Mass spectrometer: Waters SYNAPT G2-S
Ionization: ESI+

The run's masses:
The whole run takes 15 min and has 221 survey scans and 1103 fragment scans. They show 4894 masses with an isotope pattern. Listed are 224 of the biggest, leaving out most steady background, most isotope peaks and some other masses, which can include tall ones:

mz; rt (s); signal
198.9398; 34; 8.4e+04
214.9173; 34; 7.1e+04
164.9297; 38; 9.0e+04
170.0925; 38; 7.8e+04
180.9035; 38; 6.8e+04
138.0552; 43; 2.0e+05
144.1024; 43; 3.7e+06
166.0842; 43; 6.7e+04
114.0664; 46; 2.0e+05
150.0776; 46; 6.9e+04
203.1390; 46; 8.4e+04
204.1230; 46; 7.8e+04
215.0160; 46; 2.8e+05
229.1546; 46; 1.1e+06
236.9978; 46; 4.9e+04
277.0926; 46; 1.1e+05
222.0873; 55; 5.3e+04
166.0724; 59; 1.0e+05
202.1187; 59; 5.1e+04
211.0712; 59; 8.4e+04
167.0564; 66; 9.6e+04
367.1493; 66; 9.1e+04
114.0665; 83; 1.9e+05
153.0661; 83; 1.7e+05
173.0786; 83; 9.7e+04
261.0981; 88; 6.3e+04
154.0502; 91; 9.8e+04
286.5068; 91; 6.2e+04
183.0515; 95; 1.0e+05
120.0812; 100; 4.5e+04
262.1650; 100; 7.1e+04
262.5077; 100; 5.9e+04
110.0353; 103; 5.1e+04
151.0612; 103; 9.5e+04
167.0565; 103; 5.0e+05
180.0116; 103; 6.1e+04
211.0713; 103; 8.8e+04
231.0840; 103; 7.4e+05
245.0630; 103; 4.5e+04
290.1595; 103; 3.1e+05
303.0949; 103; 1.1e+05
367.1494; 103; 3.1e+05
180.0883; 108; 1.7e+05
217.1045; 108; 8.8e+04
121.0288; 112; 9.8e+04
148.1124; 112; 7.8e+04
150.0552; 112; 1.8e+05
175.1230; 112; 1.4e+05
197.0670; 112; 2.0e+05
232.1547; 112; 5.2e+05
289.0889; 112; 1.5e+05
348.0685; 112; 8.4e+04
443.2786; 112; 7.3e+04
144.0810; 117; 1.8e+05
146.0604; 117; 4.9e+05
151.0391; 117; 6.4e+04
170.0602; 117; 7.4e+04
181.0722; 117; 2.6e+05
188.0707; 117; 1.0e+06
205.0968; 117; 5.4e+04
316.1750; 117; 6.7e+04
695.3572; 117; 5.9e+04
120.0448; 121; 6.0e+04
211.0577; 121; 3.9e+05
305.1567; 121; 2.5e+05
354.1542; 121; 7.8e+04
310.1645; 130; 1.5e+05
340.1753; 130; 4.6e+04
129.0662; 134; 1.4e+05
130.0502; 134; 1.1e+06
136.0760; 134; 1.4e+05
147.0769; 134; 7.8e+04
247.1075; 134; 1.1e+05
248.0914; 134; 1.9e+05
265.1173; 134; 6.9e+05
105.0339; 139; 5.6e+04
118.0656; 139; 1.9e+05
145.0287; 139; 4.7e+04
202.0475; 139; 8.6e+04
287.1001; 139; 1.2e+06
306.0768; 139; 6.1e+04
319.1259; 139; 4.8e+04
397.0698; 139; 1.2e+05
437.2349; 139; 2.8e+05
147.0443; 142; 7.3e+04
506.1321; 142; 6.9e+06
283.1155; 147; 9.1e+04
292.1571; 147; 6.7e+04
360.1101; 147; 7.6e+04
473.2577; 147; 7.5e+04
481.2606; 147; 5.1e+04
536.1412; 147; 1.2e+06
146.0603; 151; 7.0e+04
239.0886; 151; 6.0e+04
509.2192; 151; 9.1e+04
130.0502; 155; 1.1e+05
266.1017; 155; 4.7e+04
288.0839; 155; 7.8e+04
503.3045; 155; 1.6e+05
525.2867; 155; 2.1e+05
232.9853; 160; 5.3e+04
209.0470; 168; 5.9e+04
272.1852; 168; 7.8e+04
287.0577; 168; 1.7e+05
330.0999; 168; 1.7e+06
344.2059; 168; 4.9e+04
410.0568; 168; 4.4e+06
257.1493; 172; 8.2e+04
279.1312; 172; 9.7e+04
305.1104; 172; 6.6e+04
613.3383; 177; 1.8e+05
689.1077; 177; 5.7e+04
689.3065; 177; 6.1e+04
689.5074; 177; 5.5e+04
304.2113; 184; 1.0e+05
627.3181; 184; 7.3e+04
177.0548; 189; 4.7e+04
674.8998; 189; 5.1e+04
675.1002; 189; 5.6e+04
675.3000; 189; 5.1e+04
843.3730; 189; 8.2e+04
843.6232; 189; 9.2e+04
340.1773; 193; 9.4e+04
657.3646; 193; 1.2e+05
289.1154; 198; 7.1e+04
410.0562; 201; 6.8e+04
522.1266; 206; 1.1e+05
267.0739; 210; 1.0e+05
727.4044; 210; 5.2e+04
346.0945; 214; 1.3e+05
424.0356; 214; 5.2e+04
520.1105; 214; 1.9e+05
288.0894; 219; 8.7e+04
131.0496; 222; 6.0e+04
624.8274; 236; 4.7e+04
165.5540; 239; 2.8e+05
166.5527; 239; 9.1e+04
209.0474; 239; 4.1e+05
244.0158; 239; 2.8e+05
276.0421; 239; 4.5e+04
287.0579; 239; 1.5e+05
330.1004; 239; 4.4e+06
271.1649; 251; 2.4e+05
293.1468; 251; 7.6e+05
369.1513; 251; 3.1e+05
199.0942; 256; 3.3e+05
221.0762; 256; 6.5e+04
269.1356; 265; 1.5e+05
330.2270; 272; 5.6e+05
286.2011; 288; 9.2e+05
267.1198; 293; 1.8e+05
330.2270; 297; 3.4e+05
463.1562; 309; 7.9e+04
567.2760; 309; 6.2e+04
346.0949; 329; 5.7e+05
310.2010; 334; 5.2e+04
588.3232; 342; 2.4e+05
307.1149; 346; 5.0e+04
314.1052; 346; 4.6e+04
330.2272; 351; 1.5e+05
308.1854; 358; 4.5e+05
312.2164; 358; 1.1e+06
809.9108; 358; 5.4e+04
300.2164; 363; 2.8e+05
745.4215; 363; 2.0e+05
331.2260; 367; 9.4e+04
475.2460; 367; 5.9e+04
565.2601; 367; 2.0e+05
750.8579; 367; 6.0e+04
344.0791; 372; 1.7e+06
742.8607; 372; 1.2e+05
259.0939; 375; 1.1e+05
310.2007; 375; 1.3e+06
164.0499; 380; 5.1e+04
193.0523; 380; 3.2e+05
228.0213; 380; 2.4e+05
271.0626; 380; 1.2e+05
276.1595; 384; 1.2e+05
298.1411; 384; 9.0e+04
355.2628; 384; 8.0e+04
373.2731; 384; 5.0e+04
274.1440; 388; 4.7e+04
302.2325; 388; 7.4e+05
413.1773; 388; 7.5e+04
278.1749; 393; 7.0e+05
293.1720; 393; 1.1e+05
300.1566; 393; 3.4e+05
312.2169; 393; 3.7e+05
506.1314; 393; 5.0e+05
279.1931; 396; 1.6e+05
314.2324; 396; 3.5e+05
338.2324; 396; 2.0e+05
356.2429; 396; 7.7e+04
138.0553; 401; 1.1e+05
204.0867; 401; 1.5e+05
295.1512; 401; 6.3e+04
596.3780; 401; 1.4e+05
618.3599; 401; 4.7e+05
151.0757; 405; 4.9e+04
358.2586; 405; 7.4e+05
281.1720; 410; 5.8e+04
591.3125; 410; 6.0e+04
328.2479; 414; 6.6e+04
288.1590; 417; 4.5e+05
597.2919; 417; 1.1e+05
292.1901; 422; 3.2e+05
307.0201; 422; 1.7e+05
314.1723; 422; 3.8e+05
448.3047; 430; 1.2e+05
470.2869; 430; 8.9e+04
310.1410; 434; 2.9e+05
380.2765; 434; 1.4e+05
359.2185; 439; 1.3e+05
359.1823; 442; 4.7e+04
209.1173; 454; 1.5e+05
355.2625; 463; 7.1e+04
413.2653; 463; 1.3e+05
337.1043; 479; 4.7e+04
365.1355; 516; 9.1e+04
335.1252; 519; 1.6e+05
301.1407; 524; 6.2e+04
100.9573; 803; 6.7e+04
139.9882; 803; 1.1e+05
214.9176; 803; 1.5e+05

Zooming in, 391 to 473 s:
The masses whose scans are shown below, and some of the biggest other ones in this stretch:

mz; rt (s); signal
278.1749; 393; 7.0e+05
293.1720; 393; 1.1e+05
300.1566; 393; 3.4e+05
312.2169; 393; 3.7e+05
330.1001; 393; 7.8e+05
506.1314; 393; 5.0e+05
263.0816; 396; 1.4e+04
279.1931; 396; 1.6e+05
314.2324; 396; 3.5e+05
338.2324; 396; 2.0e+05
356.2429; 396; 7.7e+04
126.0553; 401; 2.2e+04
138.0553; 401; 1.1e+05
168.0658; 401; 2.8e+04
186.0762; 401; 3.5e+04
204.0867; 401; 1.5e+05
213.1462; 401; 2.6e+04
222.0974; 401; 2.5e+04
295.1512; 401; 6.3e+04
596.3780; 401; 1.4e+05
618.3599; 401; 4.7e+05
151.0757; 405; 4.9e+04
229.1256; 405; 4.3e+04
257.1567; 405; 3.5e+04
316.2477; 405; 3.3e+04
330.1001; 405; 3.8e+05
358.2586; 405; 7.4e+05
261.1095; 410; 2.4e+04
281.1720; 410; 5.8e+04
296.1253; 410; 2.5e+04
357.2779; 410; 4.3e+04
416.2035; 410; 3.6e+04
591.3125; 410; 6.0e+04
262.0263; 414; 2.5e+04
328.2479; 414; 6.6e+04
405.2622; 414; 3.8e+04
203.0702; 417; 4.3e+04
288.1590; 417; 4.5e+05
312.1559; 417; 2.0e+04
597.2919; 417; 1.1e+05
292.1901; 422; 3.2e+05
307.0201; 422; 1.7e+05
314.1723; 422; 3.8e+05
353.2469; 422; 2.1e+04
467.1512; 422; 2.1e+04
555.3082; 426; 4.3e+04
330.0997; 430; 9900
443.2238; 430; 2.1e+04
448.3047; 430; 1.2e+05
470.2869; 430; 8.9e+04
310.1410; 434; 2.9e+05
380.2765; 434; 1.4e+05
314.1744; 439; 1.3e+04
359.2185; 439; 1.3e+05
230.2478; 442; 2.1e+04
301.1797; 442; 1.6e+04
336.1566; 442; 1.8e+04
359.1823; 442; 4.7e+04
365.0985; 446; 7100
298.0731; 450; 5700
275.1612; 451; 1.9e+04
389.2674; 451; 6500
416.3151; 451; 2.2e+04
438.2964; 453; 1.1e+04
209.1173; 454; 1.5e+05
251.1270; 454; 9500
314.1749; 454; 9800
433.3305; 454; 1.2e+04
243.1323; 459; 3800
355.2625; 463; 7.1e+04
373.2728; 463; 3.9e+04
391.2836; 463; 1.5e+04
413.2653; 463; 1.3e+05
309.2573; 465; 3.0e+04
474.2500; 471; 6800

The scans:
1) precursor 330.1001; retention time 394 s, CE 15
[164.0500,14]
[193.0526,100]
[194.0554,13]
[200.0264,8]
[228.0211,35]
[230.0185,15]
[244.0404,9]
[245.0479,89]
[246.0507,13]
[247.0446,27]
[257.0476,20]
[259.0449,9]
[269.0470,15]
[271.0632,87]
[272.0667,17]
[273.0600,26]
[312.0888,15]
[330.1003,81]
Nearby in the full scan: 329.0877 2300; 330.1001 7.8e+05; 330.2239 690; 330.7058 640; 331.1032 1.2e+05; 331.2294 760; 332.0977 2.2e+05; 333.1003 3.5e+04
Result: Likely formula C17H16ClN3O2 ([M+H]+, ion C17H17ClN3O2+). Confidence 0.95.
Peak assignments:
- 330.1003 C17H17ClN3O2+ (precursor)
- 312.0888 C17H15ClN3O+ (loss of H2O)
- 271.0632 C15H12ClN2O+ (loss of C2H5NO)
- 269.0470 C15H10ClN2O+ (loss of C2H7NO)
- 257.0476 C14H10ClN2O+ (loss of C3H7NO)
- 245.0479 C13H10ClN2O+ (loss of C4H7NO)
- 228.0211 C13H7ClNO+
- 200.0264 C12H7ClN+
- 193.0526 C10H10ClN2+

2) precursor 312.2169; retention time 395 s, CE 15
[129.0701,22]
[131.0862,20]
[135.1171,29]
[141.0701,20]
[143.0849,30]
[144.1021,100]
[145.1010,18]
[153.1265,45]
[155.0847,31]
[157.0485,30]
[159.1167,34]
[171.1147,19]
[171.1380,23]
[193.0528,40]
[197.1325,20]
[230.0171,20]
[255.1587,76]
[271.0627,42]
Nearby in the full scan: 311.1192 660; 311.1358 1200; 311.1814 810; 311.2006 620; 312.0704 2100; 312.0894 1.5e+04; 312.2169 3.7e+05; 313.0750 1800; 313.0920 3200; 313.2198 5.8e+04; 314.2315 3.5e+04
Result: Best ion formula, uncertain: C17H30NO4+. Confidence 0.83.
Peak assignments:
- 255.1587 C14H23O4+ (loss of C3H7N)
- 197.1325 C15H17+
- 171.1380 C10H19O2+
- 159.1167 C12H15+
- 157.0485 C7H9O4+
- 155.0847 C12H11+
- 153.1265 C10H17O+
- 145.1010 C11H13+
- 144.1021 C7H14NO2+
- 143.0849 C11H11+
- 141.0701 C11H9+
- 135.1171 C10H15+
- 131.0862 C10H11+
- 129.0701 C10H9+

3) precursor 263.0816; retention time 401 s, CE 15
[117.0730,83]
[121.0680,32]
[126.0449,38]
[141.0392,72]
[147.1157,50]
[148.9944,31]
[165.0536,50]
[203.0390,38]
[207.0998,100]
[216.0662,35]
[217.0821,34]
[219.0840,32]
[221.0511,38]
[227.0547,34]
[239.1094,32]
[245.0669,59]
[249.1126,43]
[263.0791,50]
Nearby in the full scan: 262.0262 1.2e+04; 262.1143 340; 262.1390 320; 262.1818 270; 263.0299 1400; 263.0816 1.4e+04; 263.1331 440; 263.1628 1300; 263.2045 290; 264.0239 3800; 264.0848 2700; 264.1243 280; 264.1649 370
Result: Not annotated.

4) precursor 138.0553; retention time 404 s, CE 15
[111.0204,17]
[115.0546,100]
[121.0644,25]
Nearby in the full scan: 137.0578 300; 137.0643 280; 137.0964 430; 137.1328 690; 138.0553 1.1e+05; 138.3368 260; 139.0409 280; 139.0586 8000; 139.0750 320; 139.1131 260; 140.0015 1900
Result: Best ion formula, uncertain: C7H8NO2+. Much of the strong signal is not assigned to this ion.

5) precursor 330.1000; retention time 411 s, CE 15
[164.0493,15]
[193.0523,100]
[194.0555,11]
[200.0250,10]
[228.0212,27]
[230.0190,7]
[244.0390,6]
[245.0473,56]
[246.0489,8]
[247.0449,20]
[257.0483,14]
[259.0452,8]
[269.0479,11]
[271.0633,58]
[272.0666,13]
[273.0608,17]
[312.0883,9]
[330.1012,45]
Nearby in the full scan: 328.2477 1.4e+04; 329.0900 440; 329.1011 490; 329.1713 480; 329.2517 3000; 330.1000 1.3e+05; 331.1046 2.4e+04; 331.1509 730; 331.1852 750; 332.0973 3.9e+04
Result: Likely formula C17H16ClN3O2 ([M+H]+, ion C17H17ClN3O2+). Confidence 0.95.
Peak assignments:
- 330.1012 C17H17ClN3O2+ (precursor)
- 312.0883 C17H15ClN3O+ (loss of H2O)
- 271.0633 C15H12ClN2O+ (loss of C2H5NO)
- 269.0479 C15H10ClN2O+ (loss of C2H7NO)
- 257.0483 C14H10ClN2O+ (loss of C3H7NO)
- 245.0473 C13H10ClN2O+ (loss of C4H7NO)
- 228.0212 C13H7ClNO+
- 200.0250 C12H7ClN+
- 193.0523 C10H10ClN2+

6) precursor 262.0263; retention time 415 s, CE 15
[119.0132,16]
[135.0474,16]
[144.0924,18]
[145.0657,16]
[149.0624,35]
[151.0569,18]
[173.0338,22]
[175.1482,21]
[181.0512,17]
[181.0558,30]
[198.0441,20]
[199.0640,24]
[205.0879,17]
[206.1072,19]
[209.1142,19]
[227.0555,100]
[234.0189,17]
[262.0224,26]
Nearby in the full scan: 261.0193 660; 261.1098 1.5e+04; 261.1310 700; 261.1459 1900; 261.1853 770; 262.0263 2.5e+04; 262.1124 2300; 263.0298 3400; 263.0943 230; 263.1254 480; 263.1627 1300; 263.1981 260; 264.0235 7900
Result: No annotation.

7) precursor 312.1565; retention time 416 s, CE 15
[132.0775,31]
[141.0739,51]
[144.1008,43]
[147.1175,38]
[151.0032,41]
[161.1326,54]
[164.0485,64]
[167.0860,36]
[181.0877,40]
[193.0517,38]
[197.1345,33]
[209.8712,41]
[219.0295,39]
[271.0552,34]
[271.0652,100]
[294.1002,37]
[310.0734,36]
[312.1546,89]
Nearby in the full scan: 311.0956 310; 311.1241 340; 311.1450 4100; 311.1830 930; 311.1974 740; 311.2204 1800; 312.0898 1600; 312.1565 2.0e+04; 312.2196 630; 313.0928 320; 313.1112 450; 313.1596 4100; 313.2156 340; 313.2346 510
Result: Fragments with one fitting formula: 161.1326 C12H17+, 147.1175 C11H15+.

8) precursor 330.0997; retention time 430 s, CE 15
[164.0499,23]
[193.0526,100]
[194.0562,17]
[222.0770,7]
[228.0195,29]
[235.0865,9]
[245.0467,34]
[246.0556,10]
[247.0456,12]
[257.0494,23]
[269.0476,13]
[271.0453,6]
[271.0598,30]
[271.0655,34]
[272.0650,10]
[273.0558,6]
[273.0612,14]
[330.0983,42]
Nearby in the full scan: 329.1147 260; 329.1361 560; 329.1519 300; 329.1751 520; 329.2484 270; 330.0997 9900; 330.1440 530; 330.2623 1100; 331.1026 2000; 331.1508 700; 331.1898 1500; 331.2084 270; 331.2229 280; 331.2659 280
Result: Likely formula C17H16ClN3O2 ([M+H]+, ion C17H17ClN3O2+). Confidence 0.91.
Peak assignments:
- 330.0983 C17H17ClN3O2+ (precursor)
- 271.0655 C15H12ClN2O+ (loss of C2H5NO)
- 269.0476 C15H10ClN2O+ (loss of C2H7NO)
- 257.0494 C14H10ClN2O+ (loss of C3H7NO)
- 245.0467 C13H10ClN2O+ (loss of C4H7NO)
- 235.0865 C15H11N2O+ (loss of C2H6ClNO)
- 228.0195 C13H7ClNO+
- 193.0526 C10H10ClN2+

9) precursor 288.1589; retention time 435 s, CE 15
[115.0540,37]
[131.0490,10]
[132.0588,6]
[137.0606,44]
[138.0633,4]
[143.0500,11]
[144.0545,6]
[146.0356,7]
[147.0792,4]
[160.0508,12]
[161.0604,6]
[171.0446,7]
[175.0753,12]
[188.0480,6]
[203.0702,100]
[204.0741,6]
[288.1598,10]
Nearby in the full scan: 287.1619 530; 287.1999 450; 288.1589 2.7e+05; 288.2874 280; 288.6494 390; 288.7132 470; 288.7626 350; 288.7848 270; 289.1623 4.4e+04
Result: The ion is C17H22NO3+. Confidence 1.00. Likely class: Phenols.
Peak assignments:
- 288.1598 C17H22NO3+ (precursor)
- 203.0702 C12H11O3+ (loss of C5H11N)
- 175.0753 C11H11O2+
- 171.0446 C11H7O2+
- 161.0604 C10H9O2+
- 147.0792 C10H11O+
- 143.0500 C10H7O+
- 137.0606 C8H9O2+
- 131.0490 C9H7O+
- 115.0540 C9H7+

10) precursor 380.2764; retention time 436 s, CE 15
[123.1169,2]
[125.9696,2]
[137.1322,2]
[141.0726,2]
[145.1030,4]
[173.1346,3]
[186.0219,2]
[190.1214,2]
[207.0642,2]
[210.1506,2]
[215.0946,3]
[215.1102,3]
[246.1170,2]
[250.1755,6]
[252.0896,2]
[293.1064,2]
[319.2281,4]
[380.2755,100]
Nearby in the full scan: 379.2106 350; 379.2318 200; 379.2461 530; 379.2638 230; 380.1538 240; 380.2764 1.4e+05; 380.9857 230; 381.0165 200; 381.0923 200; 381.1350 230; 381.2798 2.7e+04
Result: Fragments with one fitting formula: 123.1169 C9H15+.

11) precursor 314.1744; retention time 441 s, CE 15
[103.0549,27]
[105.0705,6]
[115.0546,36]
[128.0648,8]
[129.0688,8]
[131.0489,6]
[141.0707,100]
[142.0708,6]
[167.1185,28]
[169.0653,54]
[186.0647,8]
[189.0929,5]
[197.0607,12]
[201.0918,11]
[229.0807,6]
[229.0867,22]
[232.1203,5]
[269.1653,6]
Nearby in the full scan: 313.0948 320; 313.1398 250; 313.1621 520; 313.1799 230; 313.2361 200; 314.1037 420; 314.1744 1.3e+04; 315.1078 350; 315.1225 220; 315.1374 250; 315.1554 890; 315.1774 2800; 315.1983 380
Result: Best ion formula, uncertain: C19H24NO3+. Confidence 0.87.
Peak assignments:
- 229.0867 C14H13O3+ (loss of C5H11N)
- 201.0918 C13H13O2+
- 197.0607 C13H9O2+
- 169.0653 C12H9O+
- 141.0707 C11H9+
- 131.0489 C9H7O+
- 129.0688 C10H9+
- 115.0546 C9H7+
- 105.0705 C8H9+
- 103.0549 C8H7+

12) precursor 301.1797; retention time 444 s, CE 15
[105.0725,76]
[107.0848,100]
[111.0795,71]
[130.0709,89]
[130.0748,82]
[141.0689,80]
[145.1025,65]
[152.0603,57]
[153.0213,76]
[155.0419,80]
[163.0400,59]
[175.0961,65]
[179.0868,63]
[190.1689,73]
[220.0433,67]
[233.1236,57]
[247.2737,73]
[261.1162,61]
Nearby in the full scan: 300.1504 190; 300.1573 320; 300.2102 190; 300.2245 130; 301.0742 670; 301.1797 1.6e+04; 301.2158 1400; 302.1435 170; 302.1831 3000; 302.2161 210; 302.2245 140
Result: Best ion formula, uncertain: C19H25O3+. Much of the strong signal is not assigned to this ion.

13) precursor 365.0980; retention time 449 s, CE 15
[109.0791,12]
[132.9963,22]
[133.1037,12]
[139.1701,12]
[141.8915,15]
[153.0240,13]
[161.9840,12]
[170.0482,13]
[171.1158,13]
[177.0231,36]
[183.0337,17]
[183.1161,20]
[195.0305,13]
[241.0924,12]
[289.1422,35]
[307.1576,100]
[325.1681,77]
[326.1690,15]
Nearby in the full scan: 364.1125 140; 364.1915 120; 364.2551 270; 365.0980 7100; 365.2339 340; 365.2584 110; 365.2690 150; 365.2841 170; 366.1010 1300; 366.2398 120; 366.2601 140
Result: Unknown.

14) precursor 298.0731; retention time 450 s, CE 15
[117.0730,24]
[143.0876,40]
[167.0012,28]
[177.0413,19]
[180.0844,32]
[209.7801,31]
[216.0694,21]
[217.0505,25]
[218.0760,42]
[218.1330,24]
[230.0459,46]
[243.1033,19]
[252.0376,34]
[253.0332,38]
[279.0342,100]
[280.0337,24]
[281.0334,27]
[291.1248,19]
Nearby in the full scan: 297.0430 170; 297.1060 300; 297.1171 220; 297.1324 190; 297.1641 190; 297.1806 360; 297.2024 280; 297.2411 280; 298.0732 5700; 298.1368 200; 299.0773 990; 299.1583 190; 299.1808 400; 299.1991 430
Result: Ranked ion formulas (unconfirmed): C13H16NO5S+ 0.20.

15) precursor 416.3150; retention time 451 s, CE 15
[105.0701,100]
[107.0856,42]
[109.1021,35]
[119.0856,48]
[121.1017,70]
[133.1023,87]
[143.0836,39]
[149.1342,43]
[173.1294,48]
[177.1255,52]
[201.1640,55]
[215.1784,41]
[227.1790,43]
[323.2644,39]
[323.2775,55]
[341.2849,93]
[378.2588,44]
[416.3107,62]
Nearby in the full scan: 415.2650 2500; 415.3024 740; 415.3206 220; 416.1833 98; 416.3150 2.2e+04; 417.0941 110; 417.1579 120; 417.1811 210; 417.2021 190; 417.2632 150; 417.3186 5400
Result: Mass differences fit C2H5NO2 to 341.2849. Fragments with one fitting formula: 133.1023 C10H13+, 121.1017 C9H13+, 119.0856 C9H11+, 109.1021 C8H13+, 107.0856 C8H11+, 105.0701 C8H9+.

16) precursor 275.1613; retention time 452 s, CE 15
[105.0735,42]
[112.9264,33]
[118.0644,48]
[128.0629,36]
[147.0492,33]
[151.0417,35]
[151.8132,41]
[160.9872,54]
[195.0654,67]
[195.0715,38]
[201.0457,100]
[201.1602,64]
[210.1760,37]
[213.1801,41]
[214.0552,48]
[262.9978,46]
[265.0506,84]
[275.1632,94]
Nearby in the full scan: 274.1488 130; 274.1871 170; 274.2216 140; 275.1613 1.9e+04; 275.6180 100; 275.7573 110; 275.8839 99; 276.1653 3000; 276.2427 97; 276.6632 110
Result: Mass differences fit C2H2O3 to 201.1602.

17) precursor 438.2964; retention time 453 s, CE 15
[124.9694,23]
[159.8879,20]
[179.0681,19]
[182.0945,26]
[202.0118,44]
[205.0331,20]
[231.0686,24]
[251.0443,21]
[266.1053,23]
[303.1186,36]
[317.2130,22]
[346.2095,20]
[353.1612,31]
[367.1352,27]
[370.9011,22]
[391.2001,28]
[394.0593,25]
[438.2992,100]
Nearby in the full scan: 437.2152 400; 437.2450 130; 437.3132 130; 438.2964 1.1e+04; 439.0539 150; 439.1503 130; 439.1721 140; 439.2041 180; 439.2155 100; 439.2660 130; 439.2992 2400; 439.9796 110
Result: The ion is C26H41NNaO3+. This ion alone may not settle the call. Much of the strong signal is not assigned to this ion.

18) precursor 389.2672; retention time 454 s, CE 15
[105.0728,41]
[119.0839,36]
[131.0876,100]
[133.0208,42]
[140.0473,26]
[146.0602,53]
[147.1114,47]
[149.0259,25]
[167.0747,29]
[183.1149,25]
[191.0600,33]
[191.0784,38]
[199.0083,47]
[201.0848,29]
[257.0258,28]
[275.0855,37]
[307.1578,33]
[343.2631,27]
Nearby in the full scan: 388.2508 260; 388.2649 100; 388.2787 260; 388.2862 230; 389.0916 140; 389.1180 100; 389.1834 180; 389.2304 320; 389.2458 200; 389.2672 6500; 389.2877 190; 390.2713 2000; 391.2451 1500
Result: Mass differences fit CH2O2 to 343.2631.

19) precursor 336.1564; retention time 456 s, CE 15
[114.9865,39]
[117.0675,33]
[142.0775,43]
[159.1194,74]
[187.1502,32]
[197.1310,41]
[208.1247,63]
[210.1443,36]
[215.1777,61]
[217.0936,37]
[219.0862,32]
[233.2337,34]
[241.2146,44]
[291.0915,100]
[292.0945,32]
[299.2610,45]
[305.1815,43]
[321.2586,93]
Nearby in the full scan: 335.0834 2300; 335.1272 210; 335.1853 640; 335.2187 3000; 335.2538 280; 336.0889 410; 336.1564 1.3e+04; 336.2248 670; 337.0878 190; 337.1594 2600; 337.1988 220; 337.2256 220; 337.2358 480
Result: Best ion formula, uncertain: C19H23NNaO3+. This ion alone may not settle the call. Much of the strong signal is not assigned to this ion.

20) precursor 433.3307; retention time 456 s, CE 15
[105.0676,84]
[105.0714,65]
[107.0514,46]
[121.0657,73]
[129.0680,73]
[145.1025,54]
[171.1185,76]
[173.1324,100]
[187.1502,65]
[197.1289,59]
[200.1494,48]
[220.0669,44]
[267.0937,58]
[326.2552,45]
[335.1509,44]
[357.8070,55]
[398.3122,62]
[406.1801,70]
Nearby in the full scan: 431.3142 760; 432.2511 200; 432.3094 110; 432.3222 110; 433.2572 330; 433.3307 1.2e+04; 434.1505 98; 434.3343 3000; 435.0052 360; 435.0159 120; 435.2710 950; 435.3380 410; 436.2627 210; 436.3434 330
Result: Best ion formula, uncertain: C27H45O4+. Much of the strong signal is not assigned to this ion.

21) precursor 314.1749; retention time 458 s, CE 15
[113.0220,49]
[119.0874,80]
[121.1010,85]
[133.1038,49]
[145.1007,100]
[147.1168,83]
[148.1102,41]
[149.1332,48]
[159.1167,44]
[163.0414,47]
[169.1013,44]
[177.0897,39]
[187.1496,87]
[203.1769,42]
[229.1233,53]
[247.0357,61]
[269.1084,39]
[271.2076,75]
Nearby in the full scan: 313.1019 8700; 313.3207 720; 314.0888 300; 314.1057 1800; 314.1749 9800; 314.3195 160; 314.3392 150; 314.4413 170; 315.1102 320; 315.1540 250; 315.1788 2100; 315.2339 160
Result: Best ion formula, uncertain: C19H24NO3+. Confidence 0.66.
Peak assignments:
- 229.1233 C15H17O2+ (loss of C4H7NO)
- 187.1496 C14H19+
- 177.0897 C11H13O2+
- 169.1013 C13H13+
- 159.1167 C12H15+
- 149.1332 C11H17+
- 147.1168 C11H15+
- 145.1007 C11H13+
- 121.1010 C9H13+

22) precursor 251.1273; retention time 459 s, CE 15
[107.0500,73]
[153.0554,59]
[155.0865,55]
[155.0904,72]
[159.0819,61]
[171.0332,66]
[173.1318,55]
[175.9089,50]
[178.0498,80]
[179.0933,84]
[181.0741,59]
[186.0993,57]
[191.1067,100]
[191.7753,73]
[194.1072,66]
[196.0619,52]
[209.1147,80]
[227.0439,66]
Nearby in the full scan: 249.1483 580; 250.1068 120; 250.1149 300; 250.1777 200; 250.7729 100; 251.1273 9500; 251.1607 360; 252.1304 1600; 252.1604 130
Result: Best ion formula, uncertain: C14H19O4+. Much of the strong signal is not assigned to this ion.

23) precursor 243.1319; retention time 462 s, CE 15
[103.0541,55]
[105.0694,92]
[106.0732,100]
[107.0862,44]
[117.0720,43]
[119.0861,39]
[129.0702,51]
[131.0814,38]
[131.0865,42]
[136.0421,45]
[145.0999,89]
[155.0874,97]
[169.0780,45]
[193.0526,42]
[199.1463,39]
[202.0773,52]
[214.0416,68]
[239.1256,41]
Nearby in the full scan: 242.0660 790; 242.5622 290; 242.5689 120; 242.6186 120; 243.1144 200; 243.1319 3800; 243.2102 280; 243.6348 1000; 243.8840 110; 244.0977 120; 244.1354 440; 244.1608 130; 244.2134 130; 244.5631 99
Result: No confident match or formula. The spectrum may be mixed.

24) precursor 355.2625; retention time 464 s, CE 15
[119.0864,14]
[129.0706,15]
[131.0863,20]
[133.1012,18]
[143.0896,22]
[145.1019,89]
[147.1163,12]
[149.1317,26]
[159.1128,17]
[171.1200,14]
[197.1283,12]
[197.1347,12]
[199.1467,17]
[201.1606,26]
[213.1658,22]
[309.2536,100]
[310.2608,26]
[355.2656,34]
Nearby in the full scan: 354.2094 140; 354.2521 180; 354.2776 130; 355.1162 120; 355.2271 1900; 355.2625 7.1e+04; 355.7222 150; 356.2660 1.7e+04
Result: The ion is C24H35O2+.

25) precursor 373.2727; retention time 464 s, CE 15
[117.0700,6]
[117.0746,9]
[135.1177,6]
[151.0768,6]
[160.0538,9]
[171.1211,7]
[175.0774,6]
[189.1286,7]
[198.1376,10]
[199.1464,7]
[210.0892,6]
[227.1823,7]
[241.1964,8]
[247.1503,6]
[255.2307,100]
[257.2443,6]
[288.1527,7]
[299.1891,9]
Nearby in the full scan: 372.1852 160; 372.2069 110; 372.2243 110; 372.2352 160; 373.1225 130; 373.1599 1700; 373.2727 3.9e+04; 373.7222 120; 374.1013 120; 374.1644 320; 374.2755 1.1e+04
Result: Best ion formula, uncertain: C24H37O3+. Confidence 0.78.
Peak assignments:
- 255.2307 C16H31O2+
- 241.1964 C18H25+
- 189.1286 C13H17O+
- 151.0768 C9H11O2+
- 135.1177 C10H15+
- 117.0700 C9H9+

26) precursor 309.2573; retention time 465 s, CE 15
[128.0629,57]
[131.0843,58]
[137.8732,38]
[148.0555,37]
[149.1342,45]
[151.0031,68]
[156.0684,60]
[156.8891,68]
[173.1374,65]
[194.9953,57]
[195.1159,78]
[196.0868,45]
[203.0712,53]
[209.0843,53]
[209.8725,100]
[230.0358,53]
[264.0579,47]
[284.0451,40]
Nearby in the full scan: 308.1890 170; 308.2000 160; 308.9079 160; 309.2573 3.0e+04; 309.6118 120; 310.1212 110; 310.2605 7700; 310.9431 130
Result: Unassigned.

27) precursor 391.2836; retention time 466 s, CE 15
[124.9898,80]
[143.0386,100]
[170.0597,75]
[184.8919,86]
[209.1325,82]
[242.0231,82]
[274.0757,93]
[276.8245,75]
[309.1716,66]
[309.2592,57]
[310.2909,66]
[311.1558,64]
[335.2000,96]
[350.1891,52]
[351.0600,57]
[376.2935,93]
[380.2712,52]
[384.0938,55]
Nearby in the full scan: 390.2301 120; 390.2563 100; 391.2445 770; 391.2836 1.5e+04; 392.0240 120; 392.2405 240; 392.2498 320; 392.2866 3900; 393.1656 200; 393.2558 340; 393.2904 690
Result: Best ion formula, uncertain: C24H39O4+. This ion alone may not settle the call. Much of the strong signal is not assigned to this ion.

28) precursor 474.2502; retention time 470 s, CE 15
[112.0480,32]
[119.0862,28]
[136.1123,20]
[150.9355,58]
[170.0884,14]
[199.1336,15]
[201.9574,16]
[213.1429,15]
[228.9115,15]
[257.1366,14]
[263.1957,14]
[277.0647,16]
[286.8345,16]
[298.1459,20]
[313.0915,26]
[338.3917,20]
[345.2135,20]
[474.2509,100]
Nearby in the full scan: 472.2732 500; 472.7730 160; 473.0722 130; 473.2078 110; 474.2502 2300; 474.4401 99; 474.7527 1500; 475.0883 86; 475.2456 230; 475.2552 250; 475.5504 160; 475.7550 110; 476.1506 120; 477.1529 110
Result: Fragments with one fitting formula: 136.1123 C9H14N+, 119.0862 C9H11+. The spectrum may be mixed.

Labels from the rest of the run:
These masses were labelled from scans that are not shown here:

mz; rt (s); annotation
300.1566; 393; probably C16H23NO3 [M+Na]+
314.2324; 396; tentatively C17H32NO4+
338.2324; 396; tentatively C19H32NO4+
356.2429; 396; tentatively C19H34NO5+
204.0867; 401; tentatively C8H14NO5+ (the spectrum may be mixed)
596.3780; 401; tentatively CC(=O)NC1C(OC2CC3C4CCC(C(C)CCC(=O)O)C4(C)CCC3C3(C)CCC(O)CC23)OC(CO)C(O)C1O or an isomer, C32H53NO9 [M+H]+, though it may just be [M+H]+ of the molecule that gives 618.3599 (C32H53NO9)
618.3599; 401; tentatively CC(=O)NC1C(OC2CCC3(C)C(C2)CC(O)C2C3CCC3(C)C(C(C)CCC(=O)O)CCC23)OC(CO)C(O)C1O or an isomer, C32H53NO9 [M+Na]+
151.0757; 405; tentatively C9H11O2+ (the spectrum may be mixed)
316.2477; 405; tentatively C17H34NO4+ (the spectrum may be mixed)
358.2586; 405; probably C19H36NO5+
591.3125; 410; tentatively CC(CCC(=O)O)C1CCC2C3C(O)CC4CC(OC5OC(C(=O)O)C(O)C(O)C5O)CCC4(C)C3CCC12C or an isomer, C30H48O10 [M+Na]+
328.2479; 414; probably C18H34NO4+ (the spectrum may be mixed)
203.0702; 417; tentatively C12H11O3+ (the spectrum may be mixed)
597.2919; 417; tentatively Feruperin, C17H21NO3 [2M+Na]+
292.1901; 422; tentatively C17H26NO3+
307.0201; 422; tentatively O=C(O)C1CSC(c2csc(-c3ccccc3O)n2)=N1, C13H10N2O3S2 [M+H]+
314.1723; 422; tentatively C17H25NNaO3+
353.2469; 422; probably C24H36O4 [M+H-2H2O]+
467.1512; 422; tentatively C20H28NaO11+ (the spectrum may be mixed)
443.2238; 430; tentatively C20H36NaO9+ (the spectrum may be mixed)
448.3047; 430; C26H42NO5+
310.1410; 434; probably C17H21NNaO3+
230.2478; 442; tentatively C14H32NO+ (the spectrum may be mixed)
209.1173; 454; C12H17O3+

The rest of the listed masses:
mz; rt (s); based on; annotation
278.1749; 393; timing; probably [M+H]+ of the molecule that gives 300.1566 (C16H23NO3)
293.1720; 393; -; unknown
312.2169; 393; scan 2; tentatively C17H30NO4+
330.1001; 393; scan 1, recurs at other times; probably C17H16ClN3O2 [M+H]+ (perhaps background, or a peak's tail)
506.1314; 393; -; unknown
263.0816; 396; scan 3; unknown
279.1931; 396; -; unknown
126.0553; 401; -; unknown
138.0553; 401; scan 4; tentatively C7H8NO2+ (the spectrum may be mixed)
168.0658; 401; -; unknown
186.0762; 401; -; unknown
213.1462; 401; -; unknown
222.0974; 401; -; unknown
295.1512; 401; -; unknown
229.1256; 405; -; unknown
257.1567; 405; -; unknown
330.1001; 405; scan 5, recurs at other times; probably C17H16ClN3O2 [M+H]+ (perhaps background, or a peak's tail)
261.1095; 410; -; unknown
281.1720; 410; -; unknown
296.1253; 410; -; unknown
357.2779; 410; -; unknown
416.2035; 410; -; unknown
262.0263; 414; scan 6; unknown
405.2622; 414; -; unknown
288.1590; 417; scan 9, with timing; probably [M+H]+ of the molecule that gives 597.2919 (tentatively Feruperin)
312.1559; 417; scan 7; unknown
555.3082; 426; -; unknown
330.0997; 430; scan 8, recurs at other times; probably C17H16ClN3O2 [M+H]+ (perhaps background, or a peak's tail)
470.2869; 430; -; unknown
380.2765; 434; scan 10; unknown
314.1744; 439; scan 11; tentatively C19H24NO3+
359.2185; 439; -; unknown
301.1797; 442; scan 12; tentatively C19H25O3+ (the spectrum may be mixed)
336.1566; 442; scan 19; tentatively C19H23NNaO3+ (the spectrum may be mixed)
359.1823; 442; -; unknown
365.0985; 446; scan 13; unknown
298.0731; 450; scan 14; unknown
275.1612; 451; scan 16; unknown
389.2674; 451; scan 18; unknown
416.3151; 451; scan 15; unknown
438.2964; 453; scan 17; probably C26H41NNaO3+ (the spectrum may be mixed)
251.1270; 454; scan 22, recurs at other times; tentatively C14H19O4+ (the spectrum may be mixed) (perhaps background, or a peak's tail)
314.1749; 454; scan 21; tentatively C19H24NO3+
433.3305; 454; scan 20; tentatively C27H45O4+ (the spectrum may be mixed)
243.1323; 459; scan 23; unknown
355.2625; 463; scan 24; probably C24H35O2+
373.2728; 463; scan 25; tentatively C24H37O3+
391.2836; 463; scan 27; tentatively C24H39O4+ (the spectrum may be mixed)
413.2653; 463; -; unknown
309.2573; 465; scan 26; unknown
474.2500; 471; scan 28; unknown

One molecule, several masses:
- At 393 s, 2 masses probably come from one molecule, C16H23NO3: 300.1566 [M+Na]+ and 278.1749 [M+H]+.
- At 417 s, 2 masses probably come from one molecule, tentatively Feruperin (C17H21NO3): 597.2919 [2M+Na]+ and 288.1590 [M+H]+.